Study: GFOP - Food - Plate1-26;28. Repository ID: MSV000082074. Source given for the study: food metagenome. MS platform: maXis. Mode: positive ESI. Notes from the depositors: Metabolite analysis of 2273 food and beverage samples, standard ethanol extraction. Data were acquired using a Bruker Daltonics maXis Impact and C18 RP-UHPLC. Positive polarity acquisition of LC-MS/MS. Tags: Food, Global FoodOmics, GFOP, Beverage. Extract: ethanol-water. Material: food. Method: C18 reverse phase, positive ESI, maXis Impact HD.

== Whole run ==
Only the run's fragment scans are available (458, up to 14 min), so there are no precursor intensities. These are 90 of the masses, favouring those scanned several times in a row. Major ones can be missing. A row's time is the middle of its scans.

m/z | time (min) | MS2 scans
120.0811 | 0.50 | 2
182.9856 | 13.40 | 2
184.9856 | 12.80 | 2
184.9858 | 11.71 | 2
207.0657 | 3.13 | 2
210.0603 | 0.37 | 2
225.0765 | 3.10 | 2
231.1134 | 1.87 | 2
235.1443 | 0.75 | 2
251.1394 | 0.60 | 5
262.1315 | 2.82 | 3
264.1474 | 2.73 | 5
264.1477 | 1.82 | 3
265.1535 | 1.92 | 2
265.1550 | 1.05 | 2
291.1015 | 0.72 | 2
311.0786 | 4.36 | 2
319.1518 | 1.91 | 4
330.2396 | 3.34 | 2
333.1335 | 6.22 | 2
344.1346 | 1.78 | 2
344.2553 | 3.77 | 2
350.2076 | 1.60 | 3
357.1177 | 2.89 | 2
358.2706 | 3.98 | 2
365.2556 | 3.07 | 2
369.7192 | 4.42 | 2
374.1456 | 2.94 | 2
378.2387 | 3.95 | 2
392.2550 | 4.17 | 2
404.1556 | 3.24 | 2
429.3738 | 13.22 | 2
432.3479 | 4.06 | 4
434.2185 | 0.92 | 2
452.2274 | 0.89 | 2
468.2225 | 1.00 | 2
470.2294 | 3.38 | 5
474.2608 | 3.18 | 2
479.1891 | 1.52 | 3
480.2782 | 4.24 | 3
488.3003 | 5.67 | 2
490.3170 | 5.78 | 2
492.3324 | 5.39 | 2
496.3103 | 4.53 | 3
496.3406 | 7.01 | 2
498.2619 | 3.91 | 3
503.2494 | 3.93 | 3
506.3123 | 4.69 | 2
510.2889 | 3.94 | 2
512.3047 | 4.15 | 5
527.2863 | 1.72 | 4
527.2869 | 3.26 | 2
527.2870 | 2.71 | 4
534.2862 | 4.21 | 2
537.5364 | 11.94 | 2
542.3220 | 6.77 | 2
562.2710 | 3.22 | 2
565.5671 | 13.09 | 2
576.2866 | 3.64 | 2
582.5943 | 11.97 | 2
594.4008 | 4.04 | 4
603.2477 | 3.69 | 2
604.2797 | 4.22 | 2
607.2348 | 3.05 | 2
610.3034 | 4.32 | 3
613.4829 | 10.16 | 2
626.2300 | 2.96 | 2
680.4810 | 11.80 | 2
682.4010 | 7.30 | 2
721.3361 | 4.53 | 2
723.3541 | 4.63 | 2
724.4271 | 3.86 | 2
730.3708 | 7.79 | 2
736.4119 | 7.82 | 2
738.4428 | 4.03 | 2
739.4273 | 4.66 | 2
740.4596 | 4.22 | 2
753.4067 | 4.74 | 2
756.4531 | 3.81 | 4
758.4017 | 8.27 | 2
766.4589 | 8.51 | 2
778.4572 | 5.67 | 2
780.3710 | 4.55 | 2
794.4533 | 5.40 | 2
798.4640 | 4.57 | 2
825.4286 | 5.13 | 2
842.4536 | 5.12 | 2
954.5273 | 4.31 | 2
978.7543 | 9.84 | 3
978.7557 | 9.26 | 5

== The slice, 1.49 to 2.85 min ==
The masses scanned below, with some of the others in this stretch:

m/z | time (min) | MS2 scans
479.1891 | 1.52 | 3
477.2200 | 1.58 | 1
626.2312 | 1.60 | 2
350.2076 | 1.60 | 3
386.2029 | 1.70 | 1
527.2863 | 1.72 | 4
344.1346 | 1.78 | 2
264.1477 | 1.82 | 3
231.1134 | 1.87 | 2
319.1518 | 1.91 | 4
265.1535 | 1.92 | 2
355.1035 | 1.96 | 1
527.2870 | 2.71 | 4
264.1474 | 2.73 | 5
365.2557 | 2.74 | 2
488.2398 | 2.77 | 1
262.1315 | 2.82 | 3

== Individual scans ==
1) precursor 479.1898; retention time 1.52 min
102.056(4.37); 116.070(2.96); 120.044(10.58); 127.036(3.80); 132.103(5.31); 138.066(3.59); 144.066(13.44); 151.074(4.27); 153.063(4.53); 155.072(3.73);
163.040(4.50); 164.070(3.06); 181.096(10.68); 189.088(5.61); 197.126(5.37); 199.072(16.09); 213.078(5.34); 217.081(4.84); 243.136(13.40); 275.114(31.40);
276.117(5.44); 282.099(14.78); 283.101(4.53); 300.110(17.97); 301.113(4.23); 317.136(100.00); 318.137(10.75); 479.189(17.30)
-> Mass differences fit C6H10O5 to 317.136. Low-mass fragments fit 144.066 C6H10NO3+, 132.103 C6H14NO2+.

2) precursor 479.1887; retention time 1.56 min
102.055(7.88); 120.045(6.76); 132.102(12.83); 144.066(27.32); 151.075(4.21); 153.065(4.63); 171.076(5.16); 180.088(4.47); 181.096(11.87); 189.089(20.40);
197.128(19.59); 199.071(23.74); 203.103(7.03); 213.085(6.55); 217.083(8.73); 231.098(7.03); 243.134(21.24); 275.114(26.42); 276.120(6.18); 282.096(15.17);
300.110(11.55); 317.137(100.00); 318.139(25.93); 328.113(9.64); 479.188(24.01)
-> Ranked ion formulas (unconfirmed): C19H31N2O12+, score 0.57. Assuming C19H31N2O12+: fragments: 317.137 C13H21N2O7+, 300.110 C13H18NO7+, 275.114 C12H19O7+, 243.134 C11H19N2O4+, 231.098 C9H15N2O5+, 217.083 C8H13N2O5+, 203.103 C8H15N2O4+, 199.071 C8H11N2O4+, 197.128 C10H17N2O2+, 180.088 C6H14NO5+, 144.066 C6H10NO3+, 132.102 C6H14NO2+, 120.045 C7H6NO+, 102.055 C4H8NO2+. Mass differences fit C6H10O5 to 317.137.

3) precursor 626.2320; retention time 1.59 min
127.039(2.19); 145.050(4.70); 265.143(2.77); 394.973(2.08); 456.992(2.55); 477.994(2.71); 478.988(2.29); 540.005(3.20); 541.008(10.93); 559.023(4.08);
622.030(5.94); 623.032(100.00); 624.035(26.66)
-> Best ion formula, uncertain: C25H40NO17+. Some main peaks are unassigned, so the spectrum may be mixed.

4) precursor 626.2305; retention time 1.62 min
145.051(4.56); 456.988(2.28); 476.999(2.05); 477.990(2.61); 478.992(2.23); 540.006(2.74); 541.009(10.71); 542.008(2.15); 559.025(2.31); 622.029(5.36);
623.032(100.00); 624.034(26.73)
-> Best ion formula, uncertain: C25H40NO17+. Some main peaks are unassigned, so the spectrum may be mixed.

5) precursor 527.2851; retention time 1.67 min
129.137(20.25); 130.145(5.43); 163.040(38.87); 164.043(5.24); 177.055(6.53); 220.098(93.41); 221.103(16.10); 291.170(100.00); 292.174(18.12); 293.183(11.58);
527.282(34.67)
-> [M+H]+ of C28H38N4O6; a weak lead is O=C(C=Cc1ccc(O)c(O)c1)NCCCNCCCCNCCCNC(=O)C=Cc1ccc(O)c(O)c1 or something close to it.
Peak assignments: 527.282 = precursor | 293.183 = C11H25N4O5+ | 291.170 = C16H23N2O3+ | 220.098 = C12H14NO3+ | 177.055 = C10H9O3+ | 163.040 = C9H7O3+
Possible structures for C28H38N4O6 [M+H]+ (probability): O=C(C=Cc1ccc(O)c(O)c1)NCCCNCCCCNCCCNC(=O)C=Cc1ccc(O)c(O)c1: 0.38 | NCCCNCCCCN(CCCNC(=O)C=Cc1ccc(O)c(O)c1)C(=O)C=Cc1ccc(O)c(O)c1: 0.04 | NCCCN(CCCCN(CCCN)C(=O)C=Cc1ccc(O)c(O)c1)C(=O)C=Cc1ccc(O)c(O)c1: 0.04 | something else: 0.54

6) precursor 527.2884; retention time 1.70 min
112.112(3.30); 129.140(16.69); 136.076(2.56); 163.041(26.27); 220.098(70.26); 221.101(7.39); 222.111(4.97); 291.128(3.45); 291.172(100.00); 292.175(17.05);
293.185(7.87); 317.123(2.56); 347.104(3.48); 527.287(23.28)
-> [M+H]+ of C28H38N4O6; a weak lead is O=C(C=Cc1ccc(O)c(O)c1)NCCCNCCCCNCCCNC(=O)C=Cc1ccc(O)c(O)c1 or something close to it.
Peak assignments: 527.287 = precursor | 291.172 = C16H23N2O3+ | 220.098 = C12H14NO3+ | 129.140 = C7H17N2+
Possible structures for C28H38N4O6 [M+H]+ (probability): O=C(C=Cc1ccc(O)c(O)c1)NCCCNCCCCNCCCNC(=O)C=Cc1ccc(O)c(O)c1: 0.38 | NCCCNCCCCN(CCCNC(=O)C=Cc1ccc(O)c(O)c1)C(=O)C=Cc1ccc(O)c(O)c1: 0.04 | NCCCN(CCCCN(CCCN)C(=O)C=Cc1ccc(O)c(O)c1)C(=O)C=Cc1ccc(O)c(O)c1: 0.04 | something else: 0.54

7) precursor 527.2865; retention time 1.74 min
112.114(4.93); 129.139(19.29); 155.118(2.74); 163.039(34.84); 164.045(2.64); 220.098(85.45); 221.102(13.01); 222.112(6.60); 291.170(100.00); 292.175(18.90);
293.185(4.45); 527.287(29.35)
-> [M+H]+ of C28H38N4O6; a weak lead is O=C(C=Cc1ccc(O)c(O)c1)NCCCNCCCCNCCCNC(=O)C=Cc1ccc(O)c(O)c1 or something close to it.
Peak assignments: 527.287 = precursor | 291.170 = C16H23N2O3+ | 220.098 = C12H14NO3+ | 163.039 = C9H7O3+ | 129.139 = C7H17N2+
Possible structures for C28H38N4O6 [M+H]+ (probability): O=C(C=Cc1ccc(O)c(O)c1)NCCCNCCCCNCCCNC(=O)C=Cc1ccc(O)c(O)c1: 0.38 | NCCCNCCCCN(CCCNC(=O)C=Cc1ccc(O)c(O)c1)C(=O)C=Cc1ccc(O)c(O)c1: 0.04 | NCCCN(CCCCN(CCCN)C(=O)C=Cc1ccc(O)c(O)c1)C(=O)C=Cc1ccc(O)c(O)c1: 0.04 | something else: 0.54

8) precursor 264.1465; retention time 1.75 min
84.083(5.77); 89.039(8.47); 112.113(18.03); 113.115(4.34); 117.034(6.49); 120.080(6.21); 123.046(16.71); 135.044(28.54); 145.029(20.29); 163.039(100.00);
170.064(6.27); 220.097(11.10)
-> Low-mass fragments fit 120.080 C8H10N+, 112.113 C7H14N+, 89.039 C7H5+.

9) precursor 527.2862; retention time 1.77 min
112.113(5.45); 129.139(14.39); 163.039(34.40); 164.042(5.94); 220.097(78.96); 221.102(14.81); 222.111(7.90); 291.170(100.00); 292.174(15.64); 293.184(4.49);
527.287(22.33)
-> [M+H]+ of C28H38N4O6; a weak lead is O=C(C=Cc1ccc(O)c(O)c1)NCCCNCCCCNCCCNC(=O)C=Cc1ccc(O)c(O)c1 or something close to it.
Peak assignments: 527.287 = precursor | 293.184 = C11H25N4O5+ | 291.170 = C16H23N2O3+ | 220.097 = C12H14NO3+ | 163.039 = C9H7O3+ | 129.139 = C7H17N2+ | 112.113 = C7H14N+
Possible structures for C28H38N4O6 [M+H]+ (probability): O=C(C=Cc1ccc(O)c(O)c1)NCCCNCCCCNCCCNC(=O)C=Cc1ccc(O)c(O)c1: 0.38 | NCCCNCCCCN(CCCNC(=O)C=Cc1ccc(O)c(O)c1)C(=O)C=Cc1ccc(O)c(O)c1: 0.04 | NCCCN(CCCCN(CCCN)C(=O)C=Cc1ccc(O)c(O)c1)C(=O)C=Cc1ccc(O)c(O)c1: 0.04 | something else: 0.54

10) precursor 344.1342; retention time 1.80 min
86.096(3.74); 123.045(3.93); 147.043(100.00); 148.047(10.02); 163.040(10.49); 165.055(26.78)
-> Composition C15H22NO8+; not identified further. A better scan would help confirm this.

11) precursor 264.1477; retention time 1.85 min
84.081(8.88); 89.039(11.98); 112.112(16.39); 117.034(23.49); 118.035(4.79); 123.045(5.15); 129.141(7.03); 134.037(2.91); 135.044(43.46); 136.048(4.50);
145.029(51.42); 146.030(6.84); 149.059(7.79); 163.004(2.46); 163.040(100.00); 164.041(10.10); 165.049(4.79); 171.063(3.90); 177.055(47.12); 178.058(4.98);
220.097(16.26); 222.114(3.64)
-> Low-mass fragments fit 112.112 C7H14N+, 89.039 C7H5+, 84.081 C5H10N+.

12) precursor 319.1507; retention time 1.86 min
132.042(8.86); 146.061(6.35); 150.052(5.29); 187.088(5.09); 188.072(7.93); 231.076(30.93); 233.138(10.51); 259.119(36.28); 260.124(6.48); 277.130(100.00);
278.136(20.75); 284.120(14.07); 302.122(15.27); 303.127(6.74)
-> Best ion formula, uncertain: C14H19N6O3+.
Peak assignments: 277.130 = C13H17N4O3+ (loss of CH2N2) | 259.119 = C13H15N4O2+ (loss of CH4N2O) | 231.076 = C10H9N5O2+• | 188.072 = C11H10NO2+ | 187.088 = C11H11N2O+ | 146.061 = C9H8NO+

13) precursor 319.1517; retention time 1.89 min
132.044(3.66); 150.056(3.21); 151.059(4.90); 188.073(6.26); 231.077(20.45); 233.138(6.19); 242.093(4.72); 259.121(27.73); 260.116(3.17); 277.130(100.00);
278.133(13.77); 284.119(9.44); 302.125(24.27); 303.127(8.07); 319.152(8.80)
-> Best ion formula, uncertain: C14H19N6O3+.
Peak assignments: 319.152 = precursor | 302.125 = C14H16N5O3+ (loss of NH3) | 277.130 = C13H17N4O3+ (loss of CH2N2) | 259.121 = C13H15N4O2+ (loss of CH4N2O) | 242.093 = C13H12N3O2+ (loss of CH7N3O) | 231.077 = C12H11N2O3+ (loss of C2H8N4)

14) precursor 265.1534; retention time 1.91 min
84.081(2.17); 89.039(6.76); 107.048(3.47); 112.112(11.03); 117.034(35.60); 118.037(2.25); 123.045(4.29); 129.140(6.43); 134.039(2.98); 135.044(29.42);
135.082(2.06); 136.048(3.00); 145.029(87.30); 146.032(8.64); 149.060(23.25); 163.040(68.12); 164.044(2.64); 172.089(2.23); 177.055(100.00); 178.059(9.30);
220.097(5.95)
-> [M+H]+ of C14H20N2O3; best candidate, uncertain: Feruloylputrescine, COc1cc(C=CC(=O)NCCCCN)ccc1O.
Peak assignments: 220.097 = C12H14NO3+ (loss of C2H7N) | 177.055 = C10H9O3+ (loss of C4H12N2) | 163.040 = C9H7O3+ | 149.060 = C9H9O2+ | 145.029 = C9H5O2+ | 135.044 = C8H7O2+ | 129.140 = C7H17N2+ | 123.045 = C7H7O2+ | 117.034 = C8H5O+ | 112.112 = C7H14N+ | 89.039 = C7H5+
Possible structures for C14H20N2O3 [M+H]+ (probability): Feruloylputrescine, COc1cc(C=CC(=O)NCCCCN)ccc1O: 0.59 | something else: 0.41

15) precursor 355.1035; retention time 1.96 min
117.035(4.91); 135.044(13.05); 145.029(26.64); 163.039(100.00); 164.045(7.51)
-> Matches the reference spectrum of Chlorogenic Acid. Formula C16H18O9, ion [M+H]+, structure O=C(C=Cc1ccc(O)c(O)c1)OC1CC(O)(C(=O)O)CC(O)C1O. The spectrum does not separate it from Cryptochlorogenic acid (O=C(C=Cc1ccc(O)c(O)c1)OC1C(O)CC(O)(C(=O)O)CC1O).
Peak assignments: 163.039 = C9H7O3+ | 145.029 = C9H5O2+

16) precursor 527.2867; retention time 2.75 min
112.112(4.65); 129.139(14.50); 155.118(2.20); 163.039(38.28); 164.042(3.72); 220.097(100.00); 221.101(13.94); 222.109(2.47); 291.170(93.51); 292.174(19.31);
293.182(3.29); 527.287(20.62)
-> [M+H]+ of C28H38N4O6; a weak lead is O=C(C=Cc1ccc(O)c(O)c1)NCCCNCCCCNCCCNC(=O)C=Cc1ccc(O)c(O)c1 or something close to it.
Peak assignments: 527.287 = precursor | 291.170 = C16H23N2O3+ | 220.097 = C12H14NO3+ | 163.039 = C9H7O3+ | 129.139 = C7H17N2+ | 112.112 = C7H14N+
Possible structures for C28H38N4O6 [M+H]+ (probability): O=C(C=Cc1ccc(O)c(O)c1)NCCCNCCCCNCCCNC(=O)C=Cc1ccc(O)c(O)c1: 0.38 | NCCCNCCCCN(CCCNC(=O)C=Cc1ccc(O)c(O)c1)C(=O)C=Cc1ccc(O)c(O)c1: 0.04 | NCCCN(CCCCN(CCCN)C(=O)C=Cc1ccc(O)c(O)c1)C(=O)C=Cc1ccc(O)c(O)c1: 0.04 | something else: 0.54

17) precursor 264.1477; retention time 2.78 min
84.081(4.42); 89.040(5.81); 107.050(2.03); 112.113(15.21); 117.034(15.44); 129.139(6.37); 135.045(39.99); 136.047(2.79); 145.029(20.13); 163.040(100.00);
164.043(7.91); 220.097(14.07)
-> Low-mass fragments fit 129.139 C7H17N2+, 112.113 C7H14N+, 89.040 C7H5+.

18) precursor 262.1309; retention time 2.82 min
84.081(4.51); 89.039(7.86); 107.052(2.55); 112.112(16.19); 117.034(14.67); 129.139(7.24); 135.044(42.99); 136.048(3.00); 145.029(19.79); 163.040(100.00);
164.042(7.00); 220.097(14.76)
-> Low-mass fragments fit 129.139 C7H17N2+, 112.112 C7H14N+, 89.039 C7H5+.

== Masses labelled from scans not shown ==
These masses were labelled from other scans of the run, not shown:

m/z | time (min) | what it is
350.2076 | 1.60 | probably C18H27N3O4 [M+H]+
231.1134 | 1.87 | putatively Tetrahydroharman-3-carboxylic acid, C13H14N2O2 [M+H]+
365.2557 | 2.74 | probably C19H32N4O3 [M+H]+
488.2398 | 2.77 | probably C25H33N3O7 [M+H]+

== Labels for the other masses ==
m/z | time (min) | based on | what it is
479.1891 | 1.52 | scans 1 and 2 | not assigned
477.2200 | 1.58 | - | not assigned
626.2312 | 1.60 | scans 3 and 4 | tentatively C25H40NO17+ (the spectrum may be mixed)
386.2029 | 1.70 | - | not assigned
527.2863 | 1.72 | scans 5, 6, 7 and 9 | tentatively O=C(C=Cc1ccc(O)c(O)c1)NCCCNCCCCNCCCNC(=O)C=Cc1ccc(O)c(O)c1 or an isomer, C28H38N4O6 [M+H]+
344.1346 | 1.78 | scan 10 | probably C15H22NO8+
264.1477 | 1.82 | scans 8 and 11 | not assigned
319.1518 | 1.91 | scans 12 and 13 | tentatively C14H19N6O3+
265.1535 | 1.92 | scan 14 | tentatively Feruloylputrescine, C14H20N2O3 [M+H]+
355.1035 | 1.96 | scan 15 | putatively Chlorogenic Acid or an isomer, C16H18O9 [M+H]+
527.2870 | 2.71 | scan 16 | tentatively O=C(C=Cc1ccc(O)c(O)c1)NCCCNCCCCNCCCNC(=O)C=Cc1ccc(O)c(O)c1 or an isomer, C28H38N4O6 [M+H]+
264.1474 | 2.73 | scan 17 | not assigned
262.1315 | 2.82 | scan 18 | not assigned